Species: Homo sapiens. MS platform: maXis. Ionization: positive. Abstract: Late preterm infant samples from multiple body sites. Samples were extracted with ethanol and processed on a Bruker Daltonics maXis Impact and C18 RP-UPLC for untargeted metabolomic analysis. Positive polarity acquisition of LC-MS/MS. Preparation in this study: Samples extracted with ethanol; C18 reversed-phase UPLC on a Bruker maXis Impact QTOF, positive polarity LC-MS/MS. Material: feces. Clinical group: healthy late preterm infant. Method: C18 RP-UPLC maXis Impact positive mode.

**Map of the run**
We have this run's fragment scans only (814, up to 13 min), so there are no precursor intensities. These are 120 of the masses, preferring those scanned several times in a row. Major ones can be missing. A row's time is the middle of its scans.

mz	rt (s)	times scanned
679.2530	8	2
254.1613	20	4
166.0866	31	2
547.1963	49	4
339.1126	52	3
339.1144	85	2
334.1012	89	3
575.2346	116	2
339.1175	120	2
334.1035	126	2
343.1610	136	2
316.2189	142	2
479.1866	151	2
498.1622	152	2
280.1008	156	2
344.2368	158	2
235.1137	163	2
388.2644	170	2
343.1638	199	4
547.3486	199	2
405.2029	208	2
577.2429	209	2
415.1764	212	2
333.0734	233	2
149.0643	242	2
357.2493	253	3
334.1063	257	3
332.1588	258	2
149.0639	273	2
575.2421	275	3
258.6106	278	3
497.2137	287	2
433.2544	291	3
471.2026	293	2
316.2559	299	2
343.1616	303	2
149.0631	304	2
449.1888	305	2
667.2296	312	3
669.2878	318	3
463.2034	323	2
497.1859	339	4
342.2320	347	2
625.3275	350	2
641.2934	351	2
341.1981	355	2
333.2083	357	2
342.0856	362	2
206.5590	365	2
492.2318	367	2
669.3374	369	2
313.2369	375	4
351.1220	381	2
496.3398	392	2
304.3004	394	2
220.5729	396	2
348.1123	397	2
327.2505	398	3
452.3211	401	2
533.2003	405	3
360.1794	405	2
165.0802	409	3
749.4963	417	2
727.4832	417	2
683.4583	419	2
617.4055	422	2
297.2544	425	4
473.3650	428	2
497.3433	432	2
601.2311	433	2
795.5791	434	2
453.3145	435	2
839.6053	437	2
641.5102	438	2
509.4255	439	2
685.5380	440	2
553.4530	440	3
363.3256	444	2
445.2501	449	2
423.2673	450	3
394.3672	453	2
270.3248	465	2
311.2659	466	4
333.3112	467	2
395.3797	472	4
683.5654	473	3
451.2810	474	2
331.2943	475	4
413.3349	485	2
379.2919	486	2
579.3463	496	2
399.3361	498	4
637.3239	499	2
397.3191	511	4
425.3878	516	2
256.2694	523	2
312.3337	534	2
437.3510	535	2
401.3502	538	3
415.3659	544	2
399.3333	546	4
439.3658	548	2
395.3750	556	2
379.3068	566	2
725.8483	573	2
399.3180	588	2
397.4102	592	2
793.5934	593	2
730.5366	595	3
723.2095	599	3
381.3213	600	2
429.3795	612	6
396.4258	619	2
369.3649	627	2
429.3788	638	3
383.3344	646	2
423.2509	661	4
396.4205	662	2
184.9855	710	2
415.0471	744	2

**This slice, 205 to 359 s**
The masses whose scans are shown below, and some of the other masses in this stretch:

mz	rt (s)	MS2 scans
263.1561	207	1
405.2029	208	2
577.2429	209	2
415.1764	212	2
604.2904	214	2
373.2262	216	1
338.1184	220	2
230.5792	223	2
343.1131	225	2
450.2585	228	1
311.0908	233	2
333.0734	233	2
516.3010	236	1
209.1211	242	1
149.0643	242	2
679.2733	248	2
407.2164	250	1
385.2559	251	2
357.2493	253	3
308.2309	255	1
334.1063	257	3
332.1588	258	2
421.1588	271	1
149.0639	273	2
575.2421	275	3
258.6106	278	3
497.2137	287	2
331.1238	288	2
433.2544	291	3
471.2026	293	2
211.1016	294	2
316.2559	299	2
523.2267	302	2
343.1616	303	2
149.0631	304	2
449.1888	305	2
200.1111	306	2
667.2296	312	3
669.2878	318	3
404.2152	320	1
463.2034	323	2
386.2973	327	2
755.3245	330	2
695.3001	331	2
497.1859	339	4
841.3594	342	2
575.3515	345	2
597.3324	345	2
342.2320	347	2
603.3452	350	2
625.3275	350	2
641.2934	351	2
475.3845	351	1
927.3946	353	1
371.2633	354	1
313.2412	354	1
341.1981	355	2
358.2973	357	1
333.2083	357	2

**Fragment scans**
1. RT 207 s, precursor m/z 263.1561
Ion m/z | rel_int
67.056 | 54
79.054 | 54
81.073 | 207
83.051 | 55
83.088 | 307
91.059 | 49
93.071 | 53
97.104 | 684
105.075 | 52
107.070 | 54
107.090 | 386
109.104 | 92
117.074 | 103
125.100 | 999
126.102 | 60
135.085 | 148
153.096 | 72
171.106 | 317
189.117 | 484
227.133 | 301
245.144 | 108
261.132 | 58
Precursor loses H2O to 245.144, 2 H2O to 227.133. Small ions: 107.070 C4H11O3+, 93.071 C7H9+.

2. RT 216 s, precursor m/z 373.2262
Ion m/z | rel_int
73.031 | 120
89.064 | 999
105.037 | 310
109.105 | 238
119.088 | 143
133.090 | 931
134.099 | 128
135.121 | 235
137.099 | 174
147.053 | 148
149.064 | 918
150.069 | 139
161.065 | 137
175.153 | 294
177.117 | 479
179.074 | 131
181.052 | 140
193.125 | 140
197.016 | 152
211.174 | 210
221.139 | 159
Best ion formula, uncertain: C19H33O7+. Some main peaks are unassigned, so the spectrum may be mixed.

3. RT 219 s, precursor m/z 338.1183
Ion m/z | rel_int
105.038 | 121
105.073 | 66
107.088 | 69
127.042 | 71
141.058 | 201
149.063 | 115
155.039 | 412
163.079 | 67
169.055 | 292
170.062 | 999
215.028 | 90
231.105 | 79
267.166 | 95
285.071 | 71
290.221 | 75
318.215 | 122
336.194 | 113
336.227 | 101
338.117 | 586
Ranked ion formulas (unconfirmed): C15H20N3O4S+ 0.14.

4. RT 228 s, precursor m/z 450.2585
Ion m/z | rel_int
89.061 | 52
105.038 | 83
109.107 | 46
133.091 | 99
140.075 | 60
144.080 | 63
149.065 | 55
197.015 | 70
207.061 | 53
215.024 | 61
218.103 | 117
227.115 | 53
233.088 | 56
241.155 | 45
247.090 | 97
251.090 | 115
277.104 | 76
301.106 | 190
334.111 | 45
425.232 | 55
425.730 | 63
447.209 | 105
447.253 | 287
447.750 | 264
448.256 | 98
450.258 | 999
Best ion formula, uncertain: C21H37N3NaO6+. This ion alone may not settle the call.

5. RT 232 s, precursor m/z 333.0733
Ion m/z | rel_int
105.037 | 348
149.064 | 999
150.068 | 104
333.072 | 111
Ranked ion formulas (unconfirmed): C12H17N2O7S+ 0.12.

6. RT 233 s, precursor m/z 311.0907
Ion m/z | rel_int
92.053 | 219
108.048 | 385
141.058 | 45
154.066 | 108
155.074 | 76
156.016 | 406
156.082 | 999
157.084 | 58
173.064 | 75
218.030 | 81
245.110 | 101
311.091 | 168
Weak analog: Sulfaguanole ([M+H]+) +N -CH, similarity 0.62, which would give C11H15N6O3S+.

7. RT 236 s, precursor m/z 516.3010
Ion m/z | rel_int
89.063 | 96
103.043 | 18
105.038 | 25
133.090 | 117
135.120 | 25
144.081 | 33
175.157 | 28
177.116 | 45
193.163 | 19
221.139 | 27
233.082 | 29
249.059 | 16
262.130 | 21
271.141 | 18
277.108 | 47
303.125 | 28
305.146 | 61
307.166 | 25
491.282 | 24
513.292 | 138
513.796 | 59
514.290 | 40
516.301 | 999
Ion formula C26H46NO7S+; adduct and structure open. Class: Steroids and steroid derivatives. This scan alone may not settle the call.
Peak assignments:
516.301 C26H46NO7S+ (precursor)
305.146 C14H25O5S+
303.125 C14H23O5S+
249.059 C13H13O3S+
144.081 C10H10N+
105.038 C4H9OS+

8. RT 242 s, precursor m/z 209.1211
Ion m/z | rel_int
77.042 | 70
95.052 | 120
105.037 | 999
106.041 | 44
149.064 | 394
Ranked ion formulas (unconfirmed): C9H21O3S+ 0.52. The first would be C9H20O3S as [M+H]+. If C9H21O3S+: assigned product ions: 149.064 C6H13O2S+, 105.037 C4H9OS+, 77.042 C3H9S+.

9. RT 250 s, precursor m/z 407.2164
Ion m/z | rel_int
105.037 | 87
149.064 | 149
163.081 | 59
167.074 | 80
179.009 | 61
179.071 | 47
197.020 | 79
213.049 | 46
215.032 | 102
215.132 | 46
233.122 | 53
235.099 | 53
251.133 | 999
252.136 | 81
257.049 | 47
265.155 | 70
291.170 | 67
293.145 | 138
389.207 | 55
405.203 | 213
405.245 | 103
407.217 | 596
Ranked ion formulas (unconfirmed): C22H29F2N2O3+ 0.77. The first would be C22H28F2N2O3 as [M+H]+. If C22H29F2N2O3+: assigned ions: 389.207 C22H27F2N2O2+, 265.155 C14H21N2O3+, 215.032 C13H5F2O+, 179.071 C10H11O3+, 105.037 C4H6FO2+.

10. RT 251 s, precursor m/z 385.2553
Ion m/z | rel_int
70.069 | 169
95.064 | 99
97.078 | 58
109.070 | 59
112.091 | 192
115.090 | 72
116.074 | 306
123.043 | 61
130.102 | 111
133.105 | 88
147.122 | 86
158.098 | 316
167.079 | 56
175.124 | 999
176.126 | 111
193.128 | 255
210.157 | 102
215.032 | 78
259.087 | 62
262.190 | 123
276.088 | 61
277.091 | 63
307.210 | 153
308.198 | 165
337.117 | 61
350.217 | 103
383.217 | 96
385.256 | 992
Likely formula C17H32N6O4 ([M+H]+, ion C17H33N6O4+).
Peak assignments:
385.256 C17H33N6O4+ (precursor)
350.217 C17H28N5O3+ (H2O + NH3 lost)
308.198 C16H26N3O3+ (CH7N3O lost)
307.210 C11H27N6O4+ (C6H6 lost)
210.157 C6H20N5O3+
193.128 C6H17N4O3+
175.124 C11H15N2+
158.098 C11H12N+

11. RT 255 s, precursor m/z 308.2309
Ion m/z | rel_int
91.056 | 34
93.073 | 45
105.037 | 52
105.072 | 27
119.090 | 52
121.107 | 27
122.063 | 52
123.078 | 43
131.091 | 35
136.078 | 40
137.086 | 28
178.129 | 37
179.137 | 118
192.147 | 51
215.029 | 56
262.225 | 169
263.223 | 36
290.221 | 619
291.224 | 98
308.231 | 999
Precursor loses H2O to 290.221, CH2O2 to 262.225. Ranked ion formulas (unconfirmed): C17H30N3O2+ 0.31.

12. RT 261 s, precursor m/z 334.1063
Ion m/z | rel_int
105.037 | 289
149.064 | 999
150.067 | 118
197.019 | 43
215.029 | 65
Ranked ion formulas (unconfirmed): C12H20N3O6S+ 0.19.

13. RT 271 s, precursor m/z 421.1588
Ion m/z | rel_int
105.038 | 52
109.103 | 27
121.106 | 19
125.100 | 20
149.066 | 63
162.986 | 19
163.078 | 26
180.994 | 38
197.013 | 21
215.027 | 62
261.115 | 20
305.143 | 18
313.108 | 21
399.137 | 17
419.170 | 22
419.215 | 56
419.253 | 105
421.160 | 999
Best ion formula, uncertain: C23H26NaO6+. This ion alone may not settle the call.

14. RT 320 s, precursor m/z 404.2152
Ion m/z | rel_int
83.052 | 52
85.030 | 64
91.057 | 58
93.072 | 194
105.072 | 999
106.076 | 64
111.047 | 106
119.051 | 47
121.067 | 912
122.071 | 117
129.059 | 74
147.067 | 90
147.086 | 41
Small ions: 93.072 C7H9+, 85.030 C4H5O2+.

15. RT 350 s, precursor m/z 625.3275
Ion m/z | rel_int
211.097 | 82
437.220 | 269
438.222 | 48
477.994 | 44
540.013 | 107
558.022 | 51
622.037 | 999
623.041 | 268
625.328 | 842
Best ion formula, uncertain: C30H50NaO12+. This scan alone may not settle the call. Some main peaks are unassigned, so the spectrum may be mixed.

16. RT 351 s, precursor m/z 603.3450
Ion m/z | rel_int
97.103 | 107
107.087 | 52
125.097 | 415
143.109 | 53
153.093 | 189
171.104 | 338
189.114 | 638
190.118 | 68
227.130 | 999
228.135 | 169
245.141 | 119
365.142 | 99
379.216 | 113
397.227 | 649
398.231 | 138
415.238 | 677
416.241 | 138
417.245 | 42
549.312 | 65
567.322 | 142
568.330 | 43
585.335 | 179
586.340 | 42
Best ion formula, uncertain: C30H51O12+.
Peak assignments:
567.322 C30H47O10+ (2 H2O lost)
549.312 C30H45O9+ (3 H2O lost)
415.238 C21H35O8+
397.227 C21H33O7+
379.216 C21H31O6+
365.142 C15H25O10+
245.141 C12H21O5+
227.130 C12H19O4+
189.114 C9H17O4+
171.104 C9H15O3+
153.093 C9H13O2+
125.097 C8H13O+
107.087 C8H11+
97.103 C7H13+

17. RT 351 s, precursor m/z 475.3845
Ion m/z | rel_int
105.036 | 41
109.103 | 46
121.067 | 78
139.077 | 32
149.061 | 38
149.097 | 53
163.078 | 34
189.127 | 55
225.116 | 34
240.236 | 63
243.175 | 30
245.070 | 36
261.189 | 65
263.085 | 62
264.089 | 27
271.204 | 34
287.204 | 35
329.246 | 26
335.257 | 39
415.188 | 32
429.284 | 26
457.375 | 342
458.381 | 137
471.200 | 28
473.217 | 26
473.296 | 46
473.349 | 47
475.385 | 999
Best ion formula, uncertain: C30H51O4+. This scan alone may not settle the call.

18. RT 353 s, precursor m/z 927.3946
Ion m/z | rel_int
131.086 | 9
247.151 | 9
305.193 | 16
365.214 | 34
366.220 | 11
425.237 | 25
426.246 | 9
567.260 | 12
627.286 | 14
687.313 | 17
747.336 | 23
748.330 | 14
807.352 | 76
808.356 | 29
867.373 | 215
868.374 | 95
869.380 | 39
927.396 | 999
Precursor loses C2H4O2 to 867.373, C6H12O6 to 747.336.

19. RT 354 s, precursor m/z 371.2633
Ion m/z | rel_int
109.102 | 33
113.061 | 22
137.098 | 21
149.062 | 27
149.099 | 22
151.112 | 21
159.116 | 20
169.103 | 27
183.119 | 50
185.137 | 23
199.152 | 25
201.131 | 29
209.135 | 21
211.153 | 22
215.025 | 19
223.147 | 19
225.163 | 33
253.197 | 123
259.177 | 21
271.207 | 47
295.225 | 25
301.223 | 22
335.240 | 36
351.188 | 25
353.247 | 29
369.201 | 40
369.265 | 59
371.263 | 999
Precursor loses 2 H2O to 335.240. Small ions: 109.102 C8H13+.

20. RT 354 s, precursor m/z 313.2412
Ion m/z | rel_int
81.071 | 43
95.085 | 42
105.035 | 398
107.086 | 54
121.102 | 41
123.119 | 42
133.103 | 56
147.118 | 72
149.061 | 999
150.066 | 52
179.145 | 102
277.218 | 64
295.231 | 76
Ion formula C18H33O4+; adduct and structure open. This scan alone may not settle the call.
Peak assignments:
295.231 C18H31O3+ (H2O lost)
277.218 C18H29O2+ (2 H2O lost)
179.145 C12H19O+
149.061 C9H9O2+
147.118 C11H15+
123.119 C9H15+
121.102 C9H13+
107.086 C8H11+
105.035 C7H5O+
95.085 C7H11+
81.071 C6H9+

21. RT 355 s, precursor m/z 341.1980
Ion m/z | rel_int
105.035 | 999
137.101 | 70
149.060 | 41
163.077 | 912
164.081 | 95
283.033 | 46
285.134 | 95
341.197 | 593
Ranked ion formulas (unconfirmed): C19H25N4O2+ 0.33.

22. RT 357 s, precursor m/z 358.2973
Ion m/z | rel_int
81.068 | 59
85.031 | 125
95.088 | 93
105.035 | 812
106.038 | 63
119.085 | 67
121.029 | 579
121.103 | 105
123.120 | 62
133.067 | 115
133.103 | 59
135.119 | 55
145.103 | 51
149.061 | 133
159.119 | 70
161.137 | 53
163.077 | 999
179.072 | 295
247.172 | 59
Ion formula C20H40NO4+; adduct and structure open. Class: Fatty Acyls. This scan alone may not settle the call.
Peak assignments:
163.077 C10H11O2+
159.119 C12H15+
149.061 C9H9O2+
145.103 C11H13+
135.119 C10H15+
133.103 C10H13+
133.067 C9H9O+
121.103 C9H13+
121.029 C7H5O2+
119.085 C9H11+
105.035 C7H5O+
81.068 C6H9+

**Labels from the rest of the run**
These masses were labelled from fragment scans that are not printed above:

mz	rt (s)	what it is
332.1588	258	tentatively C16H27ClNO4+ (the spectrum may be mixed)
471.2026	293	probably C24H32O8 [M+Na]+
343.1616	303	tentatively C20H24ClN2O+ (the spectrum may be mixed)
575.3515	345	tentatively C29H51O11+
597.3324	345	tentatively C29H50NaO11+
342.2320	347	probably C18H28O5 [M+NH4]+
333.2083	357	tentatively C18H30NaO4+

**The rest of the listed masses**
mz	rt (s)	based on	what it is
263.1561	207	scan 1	no label
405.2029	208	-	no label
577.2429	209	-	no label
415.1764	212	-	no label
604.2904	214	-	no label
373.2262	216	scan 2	tentatively C19H33O7+ (the spectrum may be mixed)
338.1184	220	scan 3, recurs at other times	no label (perhaps background, or a peak's tail)
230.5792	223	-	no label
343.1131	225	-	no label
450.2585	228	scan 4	tentatively C21H37N3NaO6+
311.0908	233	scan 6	no label
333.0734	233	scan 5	no label
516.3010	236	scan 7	probably C26H46NO7S+
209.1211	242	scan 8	no label
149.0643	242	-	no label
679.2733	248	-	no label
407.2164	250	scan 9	no label
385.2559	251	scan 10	probably C17H32N6O4 [M+H]+
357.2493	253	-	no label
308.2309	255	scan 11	no label
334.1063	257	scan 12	no label
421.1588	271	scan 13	tentatively C23H26NaO6+
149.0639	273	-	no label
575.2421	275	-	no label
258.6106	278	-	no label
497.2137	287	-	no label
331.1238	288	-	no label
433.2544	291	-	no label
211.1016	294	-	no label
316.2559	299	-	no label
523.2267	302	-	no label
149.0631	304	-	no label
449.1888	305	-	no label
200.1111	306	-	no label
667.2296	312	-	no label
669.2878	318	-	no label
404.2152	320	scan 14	no label
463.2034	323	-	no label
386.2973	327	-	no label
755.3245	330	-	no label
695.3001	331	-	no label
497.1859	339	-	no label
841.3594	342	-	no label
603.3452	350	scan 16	tentatively C30H51O12+
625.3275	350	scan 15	tentatively C30H50NaO12+ (the spectrum may be mixed)
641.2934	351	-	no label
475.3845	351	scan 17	tentatively C30H51O4+
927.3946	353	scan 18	no label
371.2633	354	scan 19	no label
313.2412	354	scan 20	probably C18H33O4+
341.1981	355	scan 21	no label
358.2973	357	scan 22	probably C20H40NO4+